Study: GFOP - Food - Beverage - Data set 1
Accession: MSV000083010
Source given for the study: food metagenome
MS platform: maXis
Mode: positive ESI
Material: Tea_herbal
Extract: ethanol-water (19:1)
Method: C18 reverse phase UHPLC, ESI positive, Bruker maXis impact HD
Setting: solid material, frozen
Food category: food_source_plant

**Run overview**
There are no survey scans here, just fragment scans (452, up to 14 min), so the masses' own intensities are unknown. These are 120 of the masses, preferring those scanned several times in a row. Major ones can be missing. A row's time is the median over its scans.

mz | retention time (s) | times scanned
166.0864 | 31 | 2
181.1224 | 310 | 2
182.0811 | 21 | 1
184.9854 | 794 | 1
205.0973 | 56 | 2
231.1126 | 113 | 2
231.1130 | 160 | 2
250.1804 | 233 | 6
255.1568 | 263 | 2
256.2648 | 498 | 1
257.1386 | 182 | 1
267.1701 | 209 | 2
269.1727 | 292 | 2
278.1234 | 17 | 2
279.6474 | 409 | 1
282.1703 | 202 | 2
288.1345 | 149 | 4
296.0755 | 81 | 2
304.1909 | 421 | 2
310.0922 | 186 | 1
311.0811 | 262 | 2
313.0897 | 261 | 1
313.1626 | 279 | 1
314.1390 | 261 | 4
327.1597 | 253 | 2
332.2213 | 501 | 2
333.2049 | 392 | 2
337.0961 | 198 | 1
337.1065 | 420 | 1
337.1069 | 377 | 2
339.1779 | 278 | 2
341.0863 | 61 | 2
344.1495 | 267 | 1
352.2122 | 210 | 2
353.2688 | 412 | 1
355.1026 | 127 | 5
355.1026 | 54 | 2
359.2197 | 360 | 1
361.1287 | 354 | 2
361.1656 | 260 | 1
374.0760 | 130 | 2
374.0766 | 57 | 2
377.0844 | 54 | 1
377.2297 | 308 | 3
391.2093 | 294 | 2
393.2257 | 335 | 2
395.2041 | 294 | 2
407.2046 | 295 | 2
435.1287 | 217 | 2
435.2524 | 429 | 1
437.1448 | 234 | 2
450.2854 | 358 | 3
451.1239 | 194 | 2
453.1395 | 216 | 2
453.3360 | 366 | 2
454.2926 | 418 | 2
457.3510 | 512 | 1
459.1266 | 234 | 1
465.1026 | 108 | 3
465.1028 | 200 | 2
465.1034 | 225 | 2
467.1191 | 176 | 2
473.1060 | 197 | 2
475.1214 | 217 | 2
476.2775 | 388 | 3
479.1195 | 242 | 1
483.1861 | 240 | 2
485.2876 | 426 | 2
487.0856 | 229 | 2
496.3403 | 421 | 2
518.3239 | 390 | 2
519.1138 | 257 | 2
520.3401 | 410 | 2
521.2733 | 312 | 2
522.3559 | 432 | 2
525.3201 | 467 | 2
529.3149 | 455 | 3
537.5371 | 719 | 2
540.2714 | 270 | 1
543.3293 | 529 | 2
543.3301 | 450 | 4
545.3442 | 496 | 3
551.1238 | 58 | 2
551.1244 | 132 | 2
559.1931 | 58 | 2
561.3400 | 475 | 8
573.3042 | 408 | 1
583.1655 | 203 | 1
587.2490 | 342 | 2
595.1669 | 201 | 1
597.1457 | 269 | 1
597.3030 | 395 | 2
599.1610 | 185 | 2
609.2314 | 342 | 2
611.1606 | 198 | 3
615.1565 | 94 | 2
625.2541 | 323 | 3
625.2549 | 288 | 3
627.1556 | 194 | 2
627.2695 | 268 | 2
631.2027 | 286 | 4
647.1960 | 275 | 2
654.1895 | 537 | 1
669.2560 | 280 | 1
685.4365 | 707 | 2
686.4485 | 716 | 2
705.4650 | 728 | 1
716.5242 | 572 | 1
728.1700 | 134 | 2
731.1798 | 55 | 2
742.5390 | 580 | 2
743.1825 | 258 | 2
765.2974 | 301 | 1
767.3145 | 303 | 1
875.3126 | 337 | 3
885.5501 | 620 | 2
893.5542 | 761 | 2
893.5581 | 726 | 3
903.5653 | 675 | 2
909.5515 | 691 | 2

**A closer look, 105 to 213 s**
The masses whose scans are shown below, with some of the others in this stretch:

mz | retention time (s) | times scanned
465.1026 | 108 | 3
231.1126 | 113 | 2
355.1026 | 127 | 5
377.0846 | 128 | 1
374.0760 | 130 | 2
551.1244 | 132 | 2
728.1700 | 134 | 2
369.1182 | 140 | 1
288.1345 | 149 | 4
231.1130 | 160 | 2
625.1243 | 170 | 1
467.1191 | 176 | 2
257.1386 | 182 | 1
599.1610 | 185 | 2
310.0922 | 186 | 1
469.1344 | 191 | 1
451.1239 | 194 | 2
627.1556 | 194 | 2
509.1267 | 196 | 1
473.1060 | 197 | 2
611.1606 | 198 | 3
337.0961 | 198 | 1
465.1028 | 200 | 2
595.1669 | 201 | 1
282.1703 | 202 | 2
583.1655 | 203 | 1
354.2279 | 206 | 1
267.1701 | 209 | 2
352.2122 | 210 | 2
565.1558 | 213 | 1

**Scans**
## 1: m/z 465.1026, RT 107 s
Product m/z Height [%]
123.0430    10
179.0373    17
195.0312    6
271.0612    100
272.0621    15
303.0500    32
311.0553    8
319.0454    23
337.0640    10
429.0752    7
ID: The ion is C21H21O12+. This scan alone may not settle the call.
Peak formulas, by exact mass: 319.0454: C15H11O8+ (C6H10O4 lost); 311.0553: C17H11O6+ (C4H10O6 lost); 303.0500: C15H11O7+ (C6H10O5 lost); 271.0612: C15H11O5+ (C6H10O7 lost)

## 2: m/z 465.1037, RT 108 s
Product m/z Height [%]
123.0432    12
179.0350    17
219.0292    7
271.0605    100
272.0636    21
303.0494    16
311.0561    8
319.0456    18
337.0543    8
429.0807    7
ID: The ion is C21H21O12+.
Peak formulas, by exact mass: 429.0807: C21H17O10+ (2 H2O lost); 319.0456: C15H11O8+ (C6H10O4 lost); 311.0561: C17H11O6+ (C4H10O6 lost); 303.0494: C15H11O7+ (C6H10O5 lost); 271.0605: C15H11O5+ (C6H10O7 lost); 219.0292: C11H7O5+; 179.0350: C9H7O4+; 123.0432: C7H7O2+

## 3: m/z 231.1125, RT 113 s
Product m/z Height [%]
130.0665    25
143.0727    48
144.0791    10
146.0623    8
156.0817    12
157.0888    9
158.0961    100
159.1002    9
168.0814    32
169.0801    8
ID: Tetrahydroharman-3-carboxylic acid, C13H14N2O2, [M+H]+, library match (level 2). SMILES O=C(O)C1Cc2c([nH]c3ccccc23)C(C)N1 Stereochemistry is not determined. (Harmala alkaloids).
Peak formulas, by exact mass: 168.0814: C12H10N+ (CH5NO2 lost); 158.0961: C11H12N+ (C2H3NO2 lost); 156.0817: C11H10N+ (C2H5NO2 lost); 143.0727: C10H9N+•

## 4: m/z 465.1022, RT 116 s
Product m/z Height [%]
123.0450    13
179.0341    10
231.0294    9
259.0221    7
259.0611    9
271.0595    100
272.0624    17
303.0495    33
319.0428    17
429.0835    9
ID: Best ion formula, uncertain: C21H21O12+.
Peak formulas, by exact mass: 429.0835: C21H17O10+ (2 H2O lost); 303.0495: C15H11O7+ (C6H10O5 lost); 271.0595: C15H11O5+ (C6H10O7 lost); 259.0611: C14H11O5+; 231.0294: C12H7O5+; 179.0341: C9H7O4+; 123.0450: C7H7O2+

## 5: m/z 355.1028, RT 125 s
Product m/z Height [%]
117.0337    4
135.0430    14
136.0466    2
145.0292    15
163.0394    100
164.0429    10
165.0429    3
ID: Putatively Chlorogenic Acid (C16H18O9, [M+H]+): O=C(C=Cc1ccc(O)c(O)c1)OC1CC(O)(C(=O)O)CC(O)C1O Could also be Cryptochlorogenic acid (O=C(C=Cc1ccc(O)c(O)c1)OC1C(O)CC(O)(C(=O)O)CC1O). Belongs to Organic oxygen compounds / Organooxygen compounds.
Peak formulas, by exact mass: 163.0394: C9H7O3+ (C7H12O6 lost); 145.0292: C9H5O2+; 117.0337: C8H5O+

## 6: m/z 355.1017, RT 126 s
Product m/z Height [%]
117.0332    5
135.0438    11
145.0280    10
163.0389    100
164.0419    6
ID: [M+H]+, C16H18O9, O=C(C=Cc1ccc(O)c(O)c1)OC1CC(O)(C(=O)O)CC(O)C1O, Chlorogenic Acid [level 2] Ambiguous: Cryptochlorogenic acid (O=C(C=Cc1ccc(O)c(O)c1)OC1C(O)CC(O)(C(=O)O)CC1O) fits too. (Organic oxygen compounds > Organooxygen compounds).
Peak formulas, by exact mass: 163.0389: C9H7O3+ (C7H12O6 lost); 145.0280: C9H5O2+; 135.0438: C8H7O2+; 117.0332: C8H5O+

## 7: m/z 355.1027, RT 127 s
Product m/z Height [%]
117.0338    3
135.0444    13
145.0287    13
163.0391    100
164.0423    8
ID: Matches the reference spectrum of Chlorogenic Acid. Formula C16H18O9, ion [M+H]+, structure O=C(C=Cc1ccc(O)c(O)c1)OC1CC(O)(C(=O)O)CC(O)C1O. Alternative with the same formula: Cryptochlorogenic acid (O=C(C=Cc1ccc(O)c(O)c1)OC1C(O)CC(O)(C(=O)O)CC1O). Compound class: Organic oxygen compounds / Organooxygen compounds.
Peak formulas, by exact mass: 163.0391: C9H7O3+ (C7H12O6 lost); 145.0287: C9H5O2+; 135.0444: C8H7O2+; 117.0338: C8H5O+

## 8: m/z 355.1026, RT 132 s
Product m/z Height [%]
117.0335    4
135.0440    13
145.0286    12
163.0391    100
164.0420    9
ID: Level 2: Chlorogenic Acid | C16H18O9 | [M+H]+ | O=C(C=Cc1ccc(O)c(O)c1)OC1CC(O)(C(=O)O)CC(O)C1O Could also be Cryptochlorogenic acid (O=C(C=Cc1ccc(O)c(O)c1)OC1C(O)CC(O)(C(=O)O)CC1O). Class: Organic oxygen compounds > Organooxygen compounds.
Peak formulas, by exact mass: 163.0391: C9H7O3+ (C7H12O6 lost); 145.0286: C9H5O2+; 135.0440: C8H7O2+; 117.0335: C8H5O+

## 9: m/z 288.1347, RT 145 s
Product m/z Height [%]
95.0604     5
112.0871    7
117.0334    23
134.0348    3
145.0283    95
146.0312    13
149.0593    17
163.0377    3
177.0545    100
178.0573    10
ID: The ion is C15H18N3O3+.
Peak formulas, by exact mass: 177.0545: C10H9O3+ (C5H9N3 lost); 149.0593: C9H9O2+ (C6H9N3O lost); 145.0283: C9H5O2+ (C6H13N3O lost); 117.0334: C8H5O+ (C7H13N3O2 lost); 112.0871: C5H10N3+ (C10H8O3 lost); 95.0604: C5H7N2+ (C10H11NO3 lost)

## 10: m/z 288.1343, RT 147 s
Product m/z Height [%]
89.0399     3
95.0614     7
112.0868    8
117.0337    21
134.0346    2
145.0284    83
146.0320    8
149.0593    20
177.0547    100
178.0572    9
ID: The ion is C15H18N3O3+.
Peak formulas, by exact mass: 177.0547: C10H9O3+ (C5H9N3 lost); 149.0593: C9H9O2+ (C6H9N3O lost); 145.0284: C9H5O2+ (C6H13N3O lost); 117.0337: C8H5O+ (C7H13N3O2 lost); 112.0868: C5H10N3+ (C10H8O3 lost); 95.0614: C5H7N2+ (C10H11NO3 lost)

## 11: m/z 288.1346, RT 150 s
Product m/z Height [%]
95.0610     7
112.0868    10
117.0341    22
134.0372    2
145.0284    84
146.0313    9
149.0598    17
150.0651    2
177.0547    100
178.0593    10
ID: The ion is C15H18N3O3+.
Peak formulas, by exact mass: 177.0547: C10H9O3+ (C5H9N3 lost); 149.0598: C9H9O2+ (C6H9N3O lost); 145.0284: C9H5O2+ (C6H13N3O lost); 117.0341: C8H5O+ (C7H13N3O2 lost); 112.0868: C5H10N3+ (C10H8O3 lost); 95.0610: C5H7N2+ (C10H11NO3 lost)

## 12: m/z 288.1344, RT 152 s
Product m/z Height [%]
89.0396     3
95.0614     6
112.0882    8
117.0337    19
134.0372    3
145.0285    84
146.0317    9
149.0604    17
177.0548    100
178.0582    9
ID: The ion is C15H18N3O3+.
Peak formulas, by exact mass: 177.0548: C10H9O3+ (C5H9N3 lost); 149.0604: C9H9O2+ (C6H9N3O lost); 145.0285: C9H5O2+ (C6H13N3O lost); 117.0337: C8H5O+ (C7H13N3O2 lost); 95.0614: C5H7N2+ (C10H11NO3 lost)

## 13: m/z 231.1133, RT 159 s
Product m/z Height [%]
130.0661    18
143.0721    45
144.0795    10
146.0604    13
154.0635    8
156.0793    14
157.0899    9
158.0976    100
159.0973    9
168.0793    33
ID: The ion is C13H15N2O2+. This scan alone may not settle the call.

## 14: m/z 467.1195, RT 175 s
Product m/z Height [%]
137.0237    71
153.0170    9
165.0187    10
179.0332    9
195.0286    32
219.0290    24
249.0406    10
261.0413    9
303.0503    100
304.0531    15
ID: Ion C21H23O12+, likely [M+H]+ of C21H22O12; structure open.
Peak formulas, by exact mass: 303.0503: C15H11O7+ (C6H12O5 lost); 219.0290: C11H7O5+; 195.0286: C9H7O5+; 179.0332: C9H7O4+; 165.0187: C8H5O4+; 137.0237: C7H5O3+

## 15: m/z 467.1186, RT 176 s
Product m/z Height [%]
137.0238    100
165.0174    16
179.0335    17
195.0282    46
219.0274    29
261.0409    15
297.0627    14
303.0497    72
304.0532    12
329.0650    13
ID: Ion C21H23O12+, likely [M+H]+ of C21H22O12; structure open.
Peak formulas, by exact mass: 329.0650: C17H13O7+ (C4H10O5 lost); 303.0497: C15H11O7+ (C6H12O5 lost); 195.0282: C9H7O5+; 179.0335: C9H7O4+; 165.0174: C8H5O4+; 137.0238: C7H5O3+

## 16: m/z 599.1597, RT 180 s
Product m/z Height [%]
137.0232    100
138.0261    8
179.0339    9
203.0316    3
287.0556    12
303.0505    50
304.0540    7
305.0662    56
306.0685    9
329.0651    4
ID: Ion C26H31O16+, likely [M+H]+ of C26H30O16; structure open.
Peak formulas, by exact mass: 329.0651: C17H13O7+; 305.0662: C15H13O7+; 303.0505: C15H11O7+; 287.0556: C15H11O6+; 179.0339: C9H7O4+; 137.0232: C7H5O3+

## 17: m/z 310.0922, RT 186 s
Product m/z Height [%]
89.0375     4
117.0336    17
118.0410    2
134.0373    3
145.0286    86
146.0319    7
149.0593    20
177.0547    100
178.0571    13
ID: The ion is C14H16NO7+.
Peak formulas, by exact mass: 177.0547: C10H9O3+ (C4H7NO4 lost); 149.0593: C9H9O2+ (C5H7NO5 lost); 145.0286: C9H5O2+ (C5H11NO5 lost); 117.0336: C8H5O+ (C6H11NO6 lost)

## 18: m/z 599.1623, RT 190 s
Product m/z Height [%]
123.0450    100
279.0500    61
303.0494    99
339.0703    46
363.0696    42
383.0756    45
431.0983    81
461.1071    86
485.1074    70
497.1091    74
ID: Best ion formula, uncertain: C26H31O16+.
Chance of each structure for C26H30O16 [M+H]+: O=C(C(=O)c1ccc(O)c(C2OC(CO)C(O)C(O)C2O)c1O)c1ccc(O)c(C2OC(CO)C(O)C(O)C2O)c1O 0.16; not listed 0.84
Peak formulas, by exact mass: 497.1091: C25H21O11+; 485.1074: C24H21O11+; 461.1071: C22H21O11+ (C4H10O5 lost); 431.0983: C21H19O10+ (C5H12O6 lost); 339.0703: C15H15O9+; 303.0494: C15H11O7+; 279.0500: C13H11O7+; 123.0450: C7H7O2+

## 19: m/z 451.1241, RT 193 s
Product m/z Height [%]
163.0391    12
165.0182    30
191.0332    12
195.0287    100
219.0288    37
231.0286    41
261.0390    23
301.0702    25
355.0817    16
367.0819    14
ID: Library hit: 2-(3,4-dihydroxyphenyl)-5,7-dihydroxy-6-[3,4,5-trihydroxy-6-(hydroxymethyl)oxan-2-yl]-2,3-dihydrochromen-4-one; C21H22O11; [M+H]+; O=C1CC(c2ccc(O)c(O)c2)Oc2cc(O)c(C3OC(CO)C(O)C(O)C3O)c(O)c21. Compound class: Flavonoids.
Peak formulas, by exact mass: 367.0819: C20H15O7+; 355.0817: C19H15O7+; 301.0702: C16H13O6+ (C5H10O5 lost); 261.0390: C13H9O6+ (C8H14O5 lost); 231.0286: C12H7O5+; 219.0288: C11H7O5+; 195.0287: C9H7O5+; 191.0332: C10H7O4+; 165.0182: C8H5O4+; 163.0391: C9H7O3+

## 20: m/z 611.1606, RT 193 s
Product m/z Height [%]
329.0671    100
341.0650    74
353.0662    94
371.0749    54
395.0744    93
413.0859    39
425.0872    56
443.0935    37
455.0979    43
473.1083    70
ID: The ion is C27H31O16+.

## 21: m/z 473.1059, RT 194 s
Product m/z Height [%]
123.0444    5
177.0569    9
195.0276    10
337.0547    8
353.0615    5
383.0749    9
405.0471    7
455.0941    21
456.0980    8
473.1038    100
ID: Comes out with scan 19, and the two masses fit one molecule, C21H22O11, as [M+H]+ there and [M+Na]+ here. So this ion is probably C21H22NaO11+.

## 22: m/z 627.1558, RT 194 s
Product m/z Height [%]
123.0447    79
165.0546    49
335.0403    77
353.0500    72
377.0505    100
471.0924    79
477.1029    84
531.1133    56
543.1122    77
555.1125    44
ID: Ion C27H31O17+, likely [M+H]+ of C27H30O17; structure open.
Peak formulas, by exact mass: 555.1125: C27H23O13+; 543.1122: C26H23O13+; 531.1133: C25H23O13+; 477.1029: C22H21O12+ (C5H10O5 lost); 377.0505: C17H13O10+; 353.0500: C15H13O10+; 335.0403: C15H11O9+; 165.0546: C9H9O3+; 123.0447: C7H7O2+

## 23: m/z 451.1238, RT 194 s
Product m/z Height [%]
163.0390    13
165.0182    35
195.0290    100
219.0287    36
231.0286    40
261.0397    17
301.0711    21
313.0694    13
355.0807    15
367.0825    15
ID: [M+H]+ of 2-(3,4-dihydroxyphenyl)-5,7-dihydroxy-6-[3,4,5-trihydroxy-6-(hydroxymethyl)oxan-2-yl]-2,3-dihydrochromen-4-one (C21H22O11); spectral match. c1c(C2CC(=O)c3c(cc(O)c(C4OC(CO)C(O)C(O)C4O)c3O)O2)ccc(O)c1O. (Flavonoids).
Peak formulas, by exact mass: 367.0825: C20H15O7+; 355.0807: C19H15O7+; 301.0711: C16H13O6+ (C5H10O5 lost); 261.0397: C13H9O6+ (C8H14O5 lost); 231.0286: C12H7O5+; 219.0287: C11H7O5+; 195.0290: C9H7O5+; 165.0182: C8H5O4+; 163.0390: C9H7O3+

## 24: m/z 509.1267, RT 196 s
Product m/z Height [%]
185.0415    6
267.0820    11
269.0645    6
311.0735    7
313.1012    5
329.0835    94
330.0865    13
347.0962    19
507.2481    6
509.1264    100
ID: Ion C21H26NaO13+, likely [M+Na]+ of C21H26O13; structure open.
Peak formulas, by exact mass: 509.1264: C21H26NaO13+ precursor; 347.0962: C12H20NaO10+ (C9H6O3 lost); 329.0835: C12H18NaO9+ (C9H8O4 lost); 311.0735: C12H16NaO8+ (C9H10O5 lost); 185.0415: C6H10NaO5+

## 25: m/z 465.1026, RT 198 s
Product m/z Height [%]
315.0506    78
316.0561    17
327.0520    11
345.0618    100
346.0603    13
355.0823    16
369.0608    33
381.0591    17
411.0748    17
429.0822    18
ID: The ion is C21H21O12+. Class: Flavonoids.
Peak formulas, by exact mass: 429.0822: C21H17O10+ (2 H2O lost); 369.0608: C19H13O8+; 355.0823: C19H15O7+ (C2H6O5 lost); 345.0618: C17H13O8+ (C4H8O4 lost); 315.0506: C16H11O7+ (C5H10O5 lost)

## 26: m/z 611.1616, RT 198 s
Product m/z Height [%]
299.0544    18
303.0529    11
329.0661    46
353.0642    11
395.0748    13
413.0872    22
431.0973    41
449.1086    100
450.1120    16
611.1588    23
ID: The ion is C27H31O16+. Class: Flavonoids.
Peak formulas, by exact mass: 611.1588: C27H31O16+ precursor; 449.1086: C21H21O11+ (C6H10O5 lost); 431.0973: C21H19O10+ (C6H12O6 lost); 413.0872: C21H17O9+ (C6H14O7 lost); 329.0661: C17H13O7+; 299.0544: C16H11O6+

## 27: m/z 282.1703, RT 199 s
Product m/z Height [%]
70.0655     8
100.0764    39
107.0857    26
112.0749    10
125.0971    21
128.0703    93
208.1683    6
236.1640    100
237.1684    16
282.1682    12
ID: Ion C15H24NO4+, likely [M+H]+ of C15H23NO4; structure open.
Chance of each structure for C15H23NO4 [M+H]+: Cycloheximide, CC1CC(C)C(=O)C(C(O)CC2CC(=O)NC(=O)C2)C1 0.15; not listed 0.85
Peak formulas, by exact mass: 282.1682: C15H24NO4+ precursor; 236.1640: C14H22NO2+ (CH2O2 lost); 128.0703: C6H10NO2+ (C9H14O2 lost); 125.0971: C8H13O+ (C7H11NO3 lost); 112.0749: C6H10NO+ (C9H14O3 lost); 107.0857: C8H11+ (C7H13NO4 lost); 100.0764: C5H10NO+ (C10H14O3 lost); 70.0655: C4H8N+

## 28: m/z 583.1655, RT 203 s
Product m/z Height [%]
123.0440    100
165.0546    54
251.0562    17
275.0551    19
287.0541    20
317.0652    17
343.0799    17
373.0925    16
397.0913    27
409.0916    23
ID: Best ion formula, uncertain: C26H31O15+.
Peak formulas, by exact mass: 373.0925: C19H17O8+; 317.0652: C16H13O7+; 275.0551: C14H11O6+; 251.0562: C12H11O6+; 165.0546: C9H9O3+; 123.0440: C7H7O2+

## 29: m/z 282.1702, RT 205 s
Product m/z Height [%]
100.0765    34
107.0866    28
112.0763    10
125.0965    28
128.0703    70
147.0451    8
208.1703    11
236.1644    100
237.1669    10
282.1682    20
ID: Ion C15H24NO4+, likely [M+H]+ of C15H23NO4; structure open.
Chance of each structure for C15H23NO4 [M+H]+: Cycloheximide, CC1CC(C)C(=O)C(C(O)CC2CC(=O)NC(=O)C2)C1 0.16; not listed 0.84
Peak formulas, by exact mass: 282.1682: C15H24NO4+ precursor; 236.1644: C14H22NO2+ (CH2O2 lost); 208.1703: C13H22NO+ (C2H2O3 lost); 147.0451: C9H7O2+; 128.0703: C6H10NO2+ (C9H14O2 lost); 125.0965: C8H13O+ (C7H11NO3 lost); 112.0763: C6H10NO+ (C9H14O3 lost); 107.0866: C8H11+ (C7H13NO4 lost); 100.0765: C5H10NO+ (C10H14O3 lost)

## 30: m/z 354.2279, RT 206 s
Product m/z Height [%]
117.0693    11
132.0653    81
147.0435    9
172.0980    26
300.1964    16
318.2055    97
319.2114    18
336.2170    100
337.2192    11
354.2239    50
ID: Ion C19H32NO5+, likely [M+H]+ of C19H31NO5; structure open. Class: Benzene and substituted derivatives.
Peak formulas, by exact mass: 354.2239: C19H32NO5+ precursor; 336.2170: C19H30NO4+ (H2O lost); 318.2055: C19H28NO3+ (2 H2O lost); 300.1964: C19H26NO2+ (3 H2O lost); 147.0435: C9H7O2+; 132.0653: C5H10NO3+; 117.0693: C9H9+

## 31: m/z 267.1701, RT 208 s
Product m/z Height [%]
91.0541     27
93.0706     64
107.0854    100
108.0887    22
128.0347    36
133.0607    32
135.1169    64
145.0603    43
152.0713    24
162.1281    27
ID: The ion is C14H23N2O3+.
Peak formulas, by exact mass: 162.1281: C11H16N+ (C3H7NO3 lost); 152.0713: C8H10NO2+ (C6H13NO lost); 145.0603: C5H9N2O3+ (C9H14 lost); 135.1169: C10H15+ (C4H8N2O3 lost); 133.0607: C4H9N2O3+ (C10H14 lost); 128.0347: C5H6NO3+ (C9H17N lost); 107.0854: C8H11+ (C6H12N2O3 lost); 93.0706: C7H9+ (C7H14N2O3 lost); 91.0541: C7H7+ (C7H16N2O3 lost)

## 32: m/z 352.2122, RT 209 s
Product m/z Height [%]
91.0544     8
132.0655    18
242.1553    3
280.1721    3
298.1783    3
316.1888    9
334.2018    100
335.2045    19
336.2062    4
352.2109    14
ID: Ion C19H30NO5+, likely [M+H]+ of C19H29NO5; structure open.
Peak formulas, by exact mass: 352.2109: C19H30NO5+ precursor; 334.2018: C19H28NO4+ (H2O lost); 132.0655: C5H10NO3+; 91.0544: C7H7+

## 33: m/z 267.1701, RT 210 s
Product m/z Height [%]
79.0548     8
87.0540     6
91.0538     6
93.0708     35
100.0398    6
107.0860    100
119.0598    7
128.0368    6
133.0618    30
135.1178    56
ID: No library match. Formula: undetermined. By mass alone: 107.0860 C8H11+, 100.0398 C4H6NO2+, 91.0538 C7H7+, 79.0548 C6H7+.

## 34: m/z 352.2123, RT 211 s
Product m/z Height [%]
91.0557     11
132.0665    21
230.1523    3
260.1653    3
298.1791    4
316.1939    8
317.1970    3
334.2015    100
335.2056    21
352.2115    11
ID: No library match. Formula candidates: C19H30NO5+ 0.94. Top candidate: [M+H]+ of C19H29NO5. If C19H30NO5+: assigned ions: 334.2015 C19H28NO4+, 132.0665 C5H10NO3+. Losses from the precursor: H2O to 334.2015.

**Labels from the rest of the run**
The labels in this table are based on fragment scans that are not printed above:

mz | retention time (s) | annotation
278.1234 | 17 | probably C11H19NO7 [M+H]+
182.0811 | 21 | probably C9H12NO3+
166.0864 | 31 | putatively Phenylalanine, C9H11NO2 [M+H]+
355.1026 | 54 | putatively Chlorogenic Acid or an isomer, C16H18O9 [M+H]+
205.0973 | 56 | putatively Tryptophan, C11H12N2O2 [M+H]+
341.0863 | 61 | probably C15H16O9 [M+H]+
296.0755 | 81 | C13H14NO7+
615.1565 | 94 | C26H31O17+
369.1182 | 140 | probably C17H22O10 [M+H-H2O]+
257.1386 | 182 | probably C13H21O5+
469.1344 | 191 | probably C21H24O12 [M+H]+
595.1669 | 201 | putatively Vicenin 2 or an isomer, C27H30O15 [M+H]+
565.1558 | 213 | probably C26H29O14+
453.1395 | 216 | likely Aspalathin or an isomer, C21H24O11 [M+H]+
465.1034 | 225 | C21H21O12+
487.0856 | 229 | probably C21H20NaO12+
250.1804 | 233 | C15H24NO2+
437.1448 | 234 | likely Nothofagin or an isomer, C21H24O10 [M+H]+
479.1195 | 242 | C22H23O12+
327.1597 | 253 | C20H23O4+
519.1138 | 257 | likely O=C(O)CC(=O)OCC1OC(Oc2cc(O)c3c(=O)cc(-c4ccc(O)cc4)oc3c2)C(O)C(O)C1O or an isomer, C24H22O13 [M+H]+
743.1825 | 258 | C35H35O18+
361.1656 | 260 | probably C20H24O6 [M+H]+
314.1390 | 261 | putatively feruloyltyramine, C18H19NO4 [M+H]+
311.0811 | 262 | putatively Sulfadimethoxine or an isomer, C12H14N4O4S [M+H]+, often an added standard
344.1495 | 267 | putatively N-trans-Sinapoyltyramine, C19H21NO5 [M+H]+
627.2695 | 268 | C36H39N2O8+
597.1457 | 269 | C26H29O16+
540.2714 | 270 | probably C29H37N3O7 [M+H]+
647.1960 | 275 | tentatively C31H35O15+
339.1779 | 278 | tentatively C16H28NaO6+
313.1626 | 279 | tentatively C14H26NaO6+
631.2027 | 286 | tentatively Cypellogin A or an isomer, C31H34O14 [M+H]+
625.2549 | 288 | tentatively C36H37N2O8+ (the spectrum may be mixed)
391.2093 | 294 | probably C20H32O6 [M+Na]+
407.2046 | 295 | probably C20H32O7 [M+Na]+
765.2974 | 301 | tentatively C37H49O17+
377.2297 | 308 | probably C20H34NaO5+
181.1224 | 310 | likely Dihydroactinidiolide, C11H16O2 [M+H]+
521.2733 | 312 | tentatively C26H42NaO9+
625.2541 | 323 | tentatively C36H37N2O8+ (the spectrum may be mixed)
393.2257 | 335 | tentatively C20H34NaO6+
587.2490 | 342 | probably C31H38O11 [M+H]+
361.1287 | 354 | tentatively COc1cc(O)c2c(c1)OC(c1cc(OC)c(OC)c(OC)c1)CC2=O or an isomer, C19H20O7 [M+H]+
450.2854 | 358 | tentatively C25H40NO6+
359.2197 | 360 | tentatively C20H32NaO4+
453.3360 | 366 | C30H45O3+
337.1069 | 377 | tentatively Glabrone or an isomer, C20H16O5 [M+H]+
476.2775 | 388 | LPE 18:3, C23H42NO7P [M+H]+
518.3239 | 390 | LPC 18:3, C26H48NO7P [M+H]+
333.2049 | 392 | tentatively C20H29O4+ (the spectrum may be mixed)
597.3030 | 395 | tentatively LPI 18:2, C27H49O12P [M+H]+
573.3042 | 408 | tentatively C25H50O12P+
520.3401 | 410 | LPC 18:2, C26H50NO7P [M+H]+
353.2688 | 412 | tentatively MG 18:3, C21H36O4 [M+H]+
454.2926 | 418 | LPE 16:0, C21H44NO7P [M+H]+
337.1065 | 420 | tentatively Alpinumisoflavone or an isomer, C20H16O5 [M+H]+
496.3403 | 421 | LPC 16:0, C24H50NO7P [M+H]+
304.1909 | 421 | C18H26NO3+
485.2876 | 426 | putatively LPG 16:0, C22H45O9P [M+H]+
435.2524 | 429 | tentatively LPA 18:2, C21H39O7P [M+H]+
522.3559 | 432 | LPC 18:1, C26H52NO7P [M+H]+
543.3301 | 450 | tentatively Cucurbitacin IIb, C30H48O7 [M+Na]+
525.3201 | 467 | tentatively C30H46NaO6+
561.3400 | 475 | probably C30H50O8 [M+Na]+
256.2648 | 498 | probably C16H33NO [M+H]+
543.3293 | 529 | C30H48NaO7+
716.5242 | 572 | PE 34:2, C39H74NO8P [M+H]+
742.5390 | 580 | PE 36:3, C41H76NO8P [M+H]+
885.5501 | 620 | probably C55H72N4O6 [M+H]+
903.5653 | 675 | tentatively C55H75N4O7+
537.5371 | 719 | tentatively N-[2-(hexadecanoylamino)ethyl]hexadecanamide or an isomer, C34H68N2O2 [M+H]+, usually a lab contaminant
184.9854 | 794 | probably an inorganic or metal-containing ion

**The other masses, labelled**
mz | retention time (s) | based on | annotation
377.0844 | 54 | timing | probably [M+Na]+ of the molecule that gives 355.1026 (putatively Chlorogenic Acid or an isomer)
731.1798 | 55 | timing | probably [2M+Na]+ of the molecule that gives 355.1026 (putatively Chlorogenic Acid or an isomer)
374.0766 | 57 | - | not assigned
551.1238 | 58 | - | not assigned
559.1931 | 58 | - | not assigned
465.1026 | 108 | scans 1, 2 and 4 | probably C21H21O12+
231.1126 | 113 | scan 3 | putatively Tetrahydroharman-3-carboxylic acid, C13H14N2O2 [M+H]+
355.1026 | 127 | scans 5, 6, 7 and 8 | putatively Chlorogenic Acid or an isomer, C16H18O9 [M+H]+
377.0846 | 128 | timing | probably [M+Na]+ of the molecule that gives 355.1026 (putatively Chlorogenic Acid or an isomer)
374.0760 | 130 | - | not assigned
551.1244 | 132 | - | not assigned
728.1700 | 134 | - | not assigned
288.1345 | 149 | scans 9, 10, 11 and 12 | C15H18N3O3+
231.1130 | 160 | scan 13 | probably C13H15N2O2+
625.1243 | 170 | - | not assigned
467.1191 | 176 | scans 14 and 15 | probably C21H22O12 [M+H]+
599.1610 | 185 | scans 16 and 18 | probably C26H30O16 [M+H]+
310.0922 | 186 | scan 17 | C14H16NO7+
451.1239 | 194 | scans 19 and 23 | putatively 2-(3,4-dihydroxyphenyl)-5,7-dihydroxy-6-[3,4,5-trihydroxy-6-(hydroxymethyl)oxan-2-yl]-2,3-dihydrochromen-4-one, C21H22O11 [M+H]+
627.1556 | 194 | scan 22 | probably C27H30O17 [M+H]+
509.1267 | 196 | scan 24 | probably C21H26O13 [M+Na]+
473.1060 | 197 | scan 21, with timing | probably [M+Na]+ of the molecule that gives 451.1239 (C21H22O11)
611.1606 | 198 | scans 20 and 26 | probably C27H31O16+
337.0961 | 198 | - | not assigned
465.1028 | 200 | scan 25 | C21H21O12+
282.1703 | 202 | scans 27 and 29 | probably C15H23NO4 [M+H]+
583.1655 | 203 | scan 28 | tentatively C26H31O15+
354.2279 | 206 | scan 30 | probably C19H31NO5 [M+H]+
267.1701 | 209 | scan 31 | C14H23N2O3+
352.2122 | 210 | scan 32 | probably C19H29NO5 [M+H]+
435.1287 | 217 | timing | probably [M+H-H2O]+ of the molecule that gives 453.1395 (likely Aspalathin or an isomer)
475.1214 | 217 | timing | probably [M+Na]+ of the molecule that gives 453.1395 (likely Aspalathin or an isomer)
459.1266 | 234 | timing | probably [M+Na]+ of the molecule that gives 437.1448 (likely Nothofagin or an isomer)
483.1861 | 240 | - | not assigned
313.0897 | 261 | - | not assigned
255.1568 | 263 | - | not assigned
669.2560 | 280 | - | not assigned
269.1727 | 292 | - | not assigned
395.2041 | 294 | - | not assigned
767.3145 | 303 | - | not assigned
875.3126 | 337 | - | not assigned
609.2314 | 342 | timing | probably [M+Na]+ of the molecule that gives 587.2490 (C31H38O11)
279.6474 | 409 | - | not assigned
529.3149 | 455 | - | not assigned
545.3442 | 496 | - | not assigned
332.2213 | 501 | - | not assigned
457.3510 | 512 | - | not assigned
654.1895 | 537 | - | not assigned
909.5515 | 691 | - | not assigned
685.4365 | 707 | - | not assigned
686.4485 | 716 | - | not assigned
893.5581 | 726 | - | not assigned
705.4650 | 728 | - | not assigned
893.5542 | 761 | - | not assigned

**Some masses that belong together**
- At 54 s, 3 masses probably come from one molecule, putatively Chlorogenic Acid or an isomer (C16H18O9): 355.1026 [M+H]+, 377.0844 [M+Na]+ and 731.1798 [2M+Na]+.
- At 127 s, 2 masses probably come from one molecule, putatively Chlorogenic Acid or an isomer (C16H18O9): 355.1026 [M+H]+ and 377.0846 [M+Na]+.
- At 194 s, 2 masses probably come from one molecule, putatively 2-(3,4-dihydroxyphenyl)-5,7-dihydroxy-6-[3,4,5-trihydroxy-6-(hydroxymethyl)oxan-2-yl]-2,3-dihydrochromen-4-one (C21H22O11): 451.1239 [M+H]+ and 473.1060 [M+Na]+.
- At 216 s, 3 masses probably come from one molecule, likely Aspalathin or an isomer (C21H24O11): 453.1395 [M+H]+, 475.1214 [M+Na]+ and 435.1287 [M+H-H2O]+.
- At 234 s, 2 masses probably come from one molecule, likely Nothofagin or an isomer (C21H24O10): 437.1448 [M+H]+ and 459.1266 [M+Na]+.
- At 342 s, 2 masses probably come from one molecule, C31H38O11: 587.2490 [M+H]+ and 609.2314 [M+Na]+.